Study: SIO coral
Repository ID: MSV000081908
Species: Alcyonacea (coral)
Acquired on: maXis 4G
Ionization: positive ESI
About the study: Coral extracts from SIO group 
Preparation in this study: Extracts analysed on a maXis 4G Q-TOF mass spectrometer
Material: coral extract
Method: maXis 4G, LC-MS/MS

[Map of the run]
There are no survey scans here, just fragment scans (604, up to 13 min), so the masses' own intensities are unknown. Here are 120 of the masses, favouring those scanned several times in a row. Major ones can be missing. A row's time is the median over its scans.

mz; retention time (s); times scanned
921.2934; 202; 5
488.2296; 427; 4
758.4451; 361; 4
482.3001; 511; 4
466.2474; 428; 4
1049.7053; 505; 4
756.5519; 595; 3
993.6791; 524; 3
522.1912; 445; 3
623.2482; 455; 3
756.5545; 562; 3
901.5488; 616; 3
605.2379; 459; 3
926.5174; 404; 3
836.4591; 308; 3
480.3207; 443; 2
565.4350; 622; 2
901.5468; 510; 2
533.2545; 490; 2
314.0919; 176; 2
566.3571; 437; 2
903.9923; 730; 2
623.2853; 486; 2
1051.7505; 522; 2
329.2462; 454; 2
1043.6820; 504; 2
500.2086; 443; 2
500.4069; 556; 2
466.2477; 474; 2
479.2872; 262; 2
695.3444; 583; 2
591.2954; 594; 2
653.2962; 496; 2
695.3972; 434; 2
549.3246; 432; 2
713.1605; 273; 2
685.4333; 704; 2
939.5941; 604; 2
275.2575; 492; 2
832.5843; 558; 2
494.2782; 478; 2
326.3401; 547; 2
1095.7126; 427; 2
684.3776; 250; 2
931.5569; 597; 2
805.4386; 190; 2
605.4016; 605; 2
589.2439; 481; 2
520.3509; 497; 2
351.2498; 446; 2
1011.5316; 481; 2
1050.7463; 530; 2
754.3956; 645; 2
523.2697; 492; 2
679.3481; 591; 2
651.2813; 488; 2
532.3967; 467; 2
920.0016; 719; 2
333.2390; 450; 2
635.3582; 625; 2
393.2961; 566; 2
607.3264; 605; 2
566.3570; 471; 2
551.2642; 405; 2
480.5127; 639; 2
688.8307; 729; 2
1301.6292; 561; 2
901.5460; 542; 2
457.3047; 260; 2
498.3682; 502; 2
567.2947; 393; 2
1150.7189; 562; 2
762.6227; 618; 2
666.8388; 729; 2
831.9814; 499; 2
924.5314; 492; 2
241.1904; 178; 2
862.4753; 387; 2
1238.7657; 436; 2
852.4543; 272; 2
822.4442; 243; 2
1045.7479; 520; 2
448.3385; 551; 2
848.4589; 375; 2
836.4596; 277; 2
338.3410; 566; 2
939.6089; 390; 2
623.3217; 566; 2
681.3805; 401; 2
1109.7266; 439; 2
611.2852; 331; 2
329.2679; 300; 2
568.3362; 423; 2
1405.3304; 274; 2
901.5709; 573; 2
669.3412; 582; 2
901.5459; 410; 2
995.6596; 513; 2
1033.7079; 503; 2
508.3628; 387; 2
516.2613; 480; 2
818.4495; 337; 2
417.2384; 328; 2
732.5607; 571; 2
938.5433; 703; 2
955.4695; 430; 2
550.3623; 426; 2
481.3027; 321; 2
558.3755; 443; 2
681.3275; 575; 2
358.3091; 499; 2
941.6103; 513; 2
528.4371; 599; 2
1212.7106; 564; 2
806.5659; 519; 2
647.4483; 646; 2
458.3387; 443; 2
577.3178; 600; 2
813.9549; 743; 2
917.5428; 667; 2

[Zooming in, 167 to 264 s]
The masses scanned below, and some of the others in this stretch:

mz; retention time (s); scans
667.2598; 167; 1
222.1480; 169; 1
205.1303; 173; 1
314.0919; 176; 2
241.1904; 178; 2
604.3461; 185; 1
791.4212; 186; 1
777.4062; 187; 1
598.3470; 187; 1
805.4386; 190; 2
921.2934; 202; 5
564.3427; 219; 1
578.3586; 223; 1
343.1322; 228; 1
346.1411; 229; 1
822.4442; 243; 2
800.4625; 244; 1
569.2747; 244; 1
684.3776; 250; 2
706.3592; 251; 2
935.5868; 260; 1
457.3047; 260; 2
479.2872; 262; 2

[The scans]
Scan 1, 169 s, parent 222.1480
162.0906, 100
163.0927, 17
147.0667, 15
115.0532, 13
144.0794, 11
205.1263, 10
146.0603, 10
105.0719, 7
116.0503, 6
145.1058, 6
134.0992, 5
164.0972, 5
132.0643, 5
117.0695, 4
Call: The ion is C13H20NO2+.
Peaks:
162.0906 C10H12NO+
147.0667 C9H9NO+•
144.0794 C10H10N+
117.0695 C9H9+
115.0532 C9H7+

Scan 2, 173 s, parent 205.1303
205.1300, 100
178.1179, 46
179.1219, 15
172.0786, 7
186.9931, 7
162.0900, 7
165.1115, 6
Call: The ion is C10H18N2NaO+. This scan alone may not settle the call.

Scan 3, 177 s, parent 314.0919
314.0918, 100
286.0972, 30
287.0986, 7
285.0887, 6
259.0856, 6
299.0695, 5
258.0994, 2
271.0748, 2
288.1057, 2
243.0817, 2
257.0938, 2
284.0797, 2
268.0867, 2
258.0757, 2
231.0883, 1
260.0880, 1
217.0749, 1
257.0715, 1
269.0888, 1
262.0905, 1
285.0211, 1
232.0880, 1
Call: Best ion formula, uncertain: C19H12N3O2+.
Candidates for C19H11N3O2 [M+H]+, with the chance of each:
hyrtimomine A, Oc1ccc2nc3oc4ccc5[nH]cc6cc[nH]c(c-3c2c1)c4c65 (10%)
Amphimedine, Cn1cc2c(cc1=O)-c1nc3ccccc3c3ccnc(c13)C2=O (3%)
not listed (87%)
Peaks:
314.0918 C19H12N3O2+ precursor
286.0972 C18H12N3O+
285.0887 C18H11N3O+•
284.0797 C18H10N3O+
268.0867 C18H10N3+
259.0856 C17H11N2O+
257.0715 C17H9N2O+
217.0749 C15H9N2+

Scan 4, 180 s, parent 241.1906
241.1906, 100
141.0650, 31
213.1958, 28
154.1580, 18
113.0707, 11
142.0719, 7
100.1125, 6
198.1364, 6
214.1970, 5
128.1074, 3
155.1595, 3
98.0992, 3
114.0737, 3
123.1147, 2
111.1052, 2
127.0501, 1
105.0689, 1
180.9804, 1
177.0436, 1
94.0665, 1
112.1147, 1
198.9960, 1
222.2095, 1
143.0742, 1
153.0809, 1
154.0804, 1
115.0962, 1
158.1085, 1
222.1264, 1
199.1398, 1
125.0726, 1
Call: Ion C13H25N2O2+, likely [M+H]+ of C13H24N2O2; structure open. Likely class: Carboxylic acids and derivatives.
Candidates for C13H24N2O2 [M+H]+, with the chance of each:
1-methyl-3,6-bis(2-methylpropyl)piperazine-2,5-dione, CC(C)CC1NC(=O)C(CC(C)C)N(C)C1=O (18%)
CCC(C)C1C(=O)NC(CC(C)C)C(=O)N1C (6%)
not listed (76%)
Peaks:
241.1906 C13H25N2O2+ precursor
213.1958 C12H25N2O+
154.1580 C10H20N+
141.0650 C6H9N2O2+
128.1074 C7H14NO+
127.0501 C5H7N2O2+
113.0707 C5H9N2O+
105.0689 C8H9+
100.1125 C6H14N+

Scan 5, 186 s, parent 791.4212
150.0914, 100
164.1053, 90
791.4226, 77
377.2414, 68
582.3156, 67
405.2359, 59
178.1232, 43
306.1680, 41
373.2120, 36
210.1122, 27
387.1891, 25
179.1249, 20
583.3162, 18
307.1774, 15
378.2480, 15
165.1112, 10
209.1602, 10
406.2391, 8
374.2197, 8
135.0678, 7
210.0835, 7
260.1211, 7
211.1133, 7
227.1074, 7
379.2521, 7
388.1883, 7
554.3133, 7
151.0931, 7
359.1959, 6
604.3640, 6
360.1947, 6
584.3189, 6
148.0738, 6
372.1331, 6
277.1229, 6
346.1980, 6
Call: Ion C43H59N4O10+, likely [M+H]+ of C43H58N4O10; structure open.
Peaks:
791.4226 C43H59N4O10+ precursor
582.3156 C32H44N3O7+
405.2359 C22H33N2O5+
388.1883 C25H26NO3+
387.1891 C21H27N2O5+
378.2480 C18H36NO7+
377.2414 C21H33N2O4+
374.2197 C24H28N3O+
373.2120 C21H29N2O4+
372.1331 C22H18N3O3+
359.1959 C20H27N2O4+
307.1774 C17H25NO4+•
306.1680 C17H24NO4+
277.1229 C19H17O2+
210.1122 C11H16NO3+
209.1602 C7H21N4O3+
164.1053 C8H12N4+•
150.0914 C9H12NO+

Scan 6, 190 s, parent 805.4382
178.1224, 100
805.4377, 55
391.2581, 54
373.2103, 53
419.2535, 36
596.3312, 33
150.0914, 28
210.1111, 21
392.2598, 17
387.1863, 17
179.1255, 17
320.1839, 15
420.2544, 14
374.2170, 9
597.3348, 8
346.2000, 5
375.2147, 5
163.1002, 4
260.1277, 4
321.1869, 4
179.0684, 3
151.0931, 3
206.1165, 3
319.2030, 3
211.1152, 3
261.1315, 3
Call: [M+H]+ of C44H60N4O10; a weak lead is Apratyramide, CCC(C)C(OC(=O)C(Cc1ccc(OC)cc1)N(C)C)C(=O)NC(C(=O)N(C)C(Cc1ccc(O)cc1)C(=O)N(C)C(Cc1ccc(O)cc1)C(=O)OC)C(C)C or something close to it. Likely class: Peptidomimetics.
Peaks:
805.4377 C44H61N4O10+ precursor
596.3312 C33H46N3O7+
419.2535 C23H35N2O5+
391.2581 C22H35N2O4+
374.2170 C18H32NO7+
373.2103 C21H29N2O4+
346.2000 C20H28NO4+
320.1839 C18H26NO4+
210.1111 C11H16NO3+
178.1224 C11H16NO+
150.0914 C9H12NO+

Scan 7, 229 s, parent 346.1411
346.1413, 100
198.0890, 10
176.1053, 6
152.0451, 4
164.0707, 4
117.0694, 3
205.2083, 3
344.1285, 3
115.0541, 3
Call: Ion C20H21NNaO3+, likely [M+Na]+ of C20H21NO3; structure open. This ion alone may not settle the call.
Peaks:
346.1413 C20H21NNaO3+ precursor
198.0890 C11H13NNaO+
164.0707 C9H10NO2+
117.0694 C9H9+
115.0541 C9H7+

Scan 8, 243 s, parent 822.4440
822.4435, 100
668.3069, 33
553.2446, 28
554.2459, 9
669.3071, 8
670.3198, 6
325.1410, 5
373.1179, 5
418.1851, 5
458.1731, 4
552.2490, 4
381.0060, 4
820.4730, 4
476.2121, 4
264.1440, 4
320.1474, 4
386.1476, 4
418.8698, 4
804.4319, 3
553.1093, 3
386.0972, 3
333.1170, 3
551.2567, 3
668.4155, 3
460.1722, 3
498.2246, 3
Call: Ion C42H65N5NaO8S+, likely [M+Na]+ of C42H65N5O8S; structure open. This scan alone may not settle the call.
Peaks:
822.4435 C42H65N5NaO8S+ precursor
804.4319 C42H63N5NaO7S+
670.3198 C32H49N5NaO7S+
669.3071 C35H47N3O8S+•
551.2567 C31H39N2O5S+

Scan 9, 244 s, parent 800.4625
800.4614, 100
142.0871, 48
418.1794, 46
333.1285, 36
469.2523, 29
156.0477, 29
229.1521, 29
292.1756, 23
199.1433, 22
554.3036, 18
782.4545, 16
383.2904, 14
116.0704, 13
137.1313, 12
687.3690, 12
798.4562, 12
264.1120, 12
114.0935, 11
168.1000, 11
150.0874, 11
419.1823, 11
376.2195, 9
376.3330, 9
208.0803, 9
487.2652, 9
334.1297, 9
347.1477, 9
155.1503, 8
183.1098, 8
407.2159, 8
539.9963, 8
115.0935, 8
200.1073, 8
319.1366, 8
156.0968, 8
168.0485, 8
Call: Appears at about the same time as scan 8, and the two masses fit one molecule, C42H65N5O8S, as [M+Na]+ there and [M+H]+ here. So this ion is probably C42H66N5O8S+.
Peaks:
687.3690 C40H53N3O5S+•
554.3036 C31H44N3O4S+
383.2904 C21H39N2O4+
208.0803 C7H14NO6+
200.1073 C13H14NO+
199.1433 C10H19N2O2+
168.1000 C7H12N4O+•
156.0477 C7H10NOS+
150.0874 C4H12N3O3+
137.1313 C10H17+
116.0704 C5H10NO2+

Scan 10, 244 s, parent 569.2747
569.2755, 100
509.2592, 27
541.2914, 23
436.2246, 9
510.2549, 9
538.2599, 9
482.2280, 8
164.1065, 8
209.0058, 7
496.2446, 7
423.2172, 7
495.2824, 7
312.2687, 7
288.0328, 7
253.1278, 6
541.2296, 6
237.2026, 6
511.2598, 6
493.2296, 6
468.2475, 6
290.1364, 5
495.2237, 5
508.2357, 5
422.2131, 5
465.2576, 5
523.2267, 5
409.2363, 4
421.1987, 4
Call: Best ion formula, uncertain: C33H37N4O5+. This scan alone may not settle the call.

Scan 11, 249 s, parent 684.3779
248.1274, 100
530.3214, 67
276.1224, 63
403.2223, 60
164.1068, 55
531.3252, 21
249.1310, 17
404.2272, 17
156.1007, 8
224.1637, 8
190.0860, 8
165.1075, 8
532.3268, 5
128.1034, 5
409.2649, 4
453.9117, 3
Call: Ion C36H54N5O6S+, likely [M+H]+ of C36H53N5O6S; structure open. Likely class: Carboxylic acids and derivatives.
Peaks:
409.2649 C26H37N2S+
403.2223 C22H31N2O5+
248.1274 C14H18NO3+
224.1637 C13H22NO2+
190.0860 C11H12NO2+
164.1068 C10H14NO+
156.1007 C8H14NO2+

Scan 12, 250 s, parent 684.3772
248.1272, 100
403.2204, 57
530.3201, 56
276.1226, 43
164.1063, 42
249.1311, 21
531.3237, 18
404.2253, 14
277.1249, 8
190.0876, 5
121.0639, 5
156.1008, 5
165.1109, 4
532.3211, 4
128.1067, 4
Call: Ion C36H54N5O6S+, likely [M+H]+ of C36H53N5O6S; structure open. Likely class: Carboxylic acids and derivatives.
Peaks:
248.1272 C14H18NO3+
164.1063 C10H14NO+
156.1008 C8H14NO2+
121.0639 C8H9O+

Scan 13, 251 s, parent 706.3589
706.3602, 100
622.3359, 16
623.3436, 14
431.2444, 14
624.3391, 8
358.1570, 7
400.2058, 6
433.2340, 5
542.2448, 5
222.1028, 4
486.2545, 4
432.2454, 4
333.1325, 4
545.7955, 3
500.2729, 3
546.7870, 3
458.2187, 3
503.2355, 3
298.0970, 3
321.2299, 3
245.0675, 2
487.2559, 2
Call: Comes out with scan 11, and together they fit one molecule, C36H53N5O6S, as [M+H]+ there and [M+Na]+ here. So this ion is probably C36H53N5NaO6S+.

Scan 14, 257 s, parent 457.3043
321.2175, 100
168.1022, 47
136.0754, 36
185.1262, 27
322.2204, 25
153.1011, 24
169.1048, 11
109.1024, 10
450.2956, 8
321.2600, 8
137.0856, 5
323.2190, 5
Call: Ion C27H41N2O4+, likely [M+H]+ of C27H40N2O4; structure open. Likely class: Carboxylic acids and derivatives.
Candidates for C27H40N2O4 [M+H]+, with the chance of each:
Doscadenamide A, C#CCCCCC(C)C(=O)NCCCCC1C(OC)=CC(=O)N1C(=O)C(C)CCCCC#C (50%)
C#CCCCCC(C)C(=O)NCCCCC1C(=O)C=C(OC)N1C(=O)C(C)CCCCC#C (6%)
not listed (44%)
Peaks:
323.2190 C19H31O4+
321.2175 C18H29N2O3+
168.1022 C9H14NO2+
153.1011 C8H13N2O+
136.0754 C8H10NO+

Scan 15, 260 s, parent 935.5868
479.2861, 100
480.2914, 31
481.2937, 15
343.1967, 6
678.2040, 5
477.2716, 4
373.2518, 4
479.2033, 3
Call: Appears at about the same time as scan 14, and together they fit one molecule, C27H40N2O4, as [M+H]+ there and [2M+Na]+ here. So this ion is probably C54H80N4NaO8+.
Peaks:
373.2518 C27H33O+

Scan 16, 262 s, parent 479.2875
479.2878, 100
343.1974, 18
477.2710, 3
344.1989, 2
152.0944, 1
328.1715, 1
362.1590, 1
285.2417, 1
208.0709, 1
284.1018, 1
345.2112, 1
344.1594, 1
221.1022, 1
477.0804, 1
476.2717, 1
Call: Comes out with scan 14, and together they fit one molecule, C27H40N2O4, as [M+H]+ there and [M+Na]+ here. That would make the ion C27H40N2NaO4+.
Peaks:
479.2878 C27H40N2NaO4+ precursor
343.1974 C18H28N2NaO3+
285.2417 C17H33O3+

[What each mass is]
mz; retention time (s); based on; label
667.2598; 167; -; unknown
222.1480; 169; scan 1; C13H20NO2+
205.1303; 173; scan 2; probably C10H18N2NaO+
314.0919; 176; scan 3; tentatively C19H12N3O2+
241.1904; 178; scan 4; probably C13H24N2O2 [M+H]+
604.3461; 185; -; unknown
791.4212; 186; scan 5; probably C43H58N4O10 [M+H]+
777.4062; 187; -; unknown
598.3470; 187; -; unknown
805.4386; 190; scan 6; tentatively Apratyramide or an isomer, C44H60N4O10 [M+H]+
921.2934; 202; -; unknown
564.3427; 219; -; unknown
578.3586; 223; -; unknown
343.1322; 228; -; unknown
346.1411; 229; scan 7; probably C20H21NO3 [M+Na]+
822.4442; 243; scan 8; probably C42H65N5O8S [M+Na]+
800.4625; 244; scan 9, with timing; probably [M+H]+ of the molecule that gives 822.4442 (C42H65N5O8S)
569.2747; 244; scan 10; tentatively C33H37N4O5+
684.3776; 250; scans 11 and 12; probably C36H53N5O6S [M+H]+
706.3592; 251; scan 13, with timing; probably [M+Na]+ of the molecule that gives 684.3776 (C36H53N5O6S)
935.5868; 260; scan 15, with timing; probably [2M+Na]+ of the molecule that gives 457.3047 (C27H40N2O4)
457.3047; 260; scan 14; probably C27H40N2O4 [M+H]+
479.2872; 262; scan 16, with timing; probably [M+Na]+ of the molecule that gives 457.3047 (C27H40N2O4)

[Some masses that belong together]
- At 243 s, 2 masses probably come from one molecule, C42H65N5O8S: 822.4442 [M+Na]+ and 800.4625 [M+H]+.
- At 250 s, 2 masses probably come from one molecule, C36H53N5O6S: 684.3776 [M+H]+ and 706.3592 [M+Na]+.
- At 260 s, 3 masses probably come from one molecule, C27H40N2O4: 457.3047 [M+H]+, 479.2872 [M+Na]+ and 935.5868 [2M+Na]+.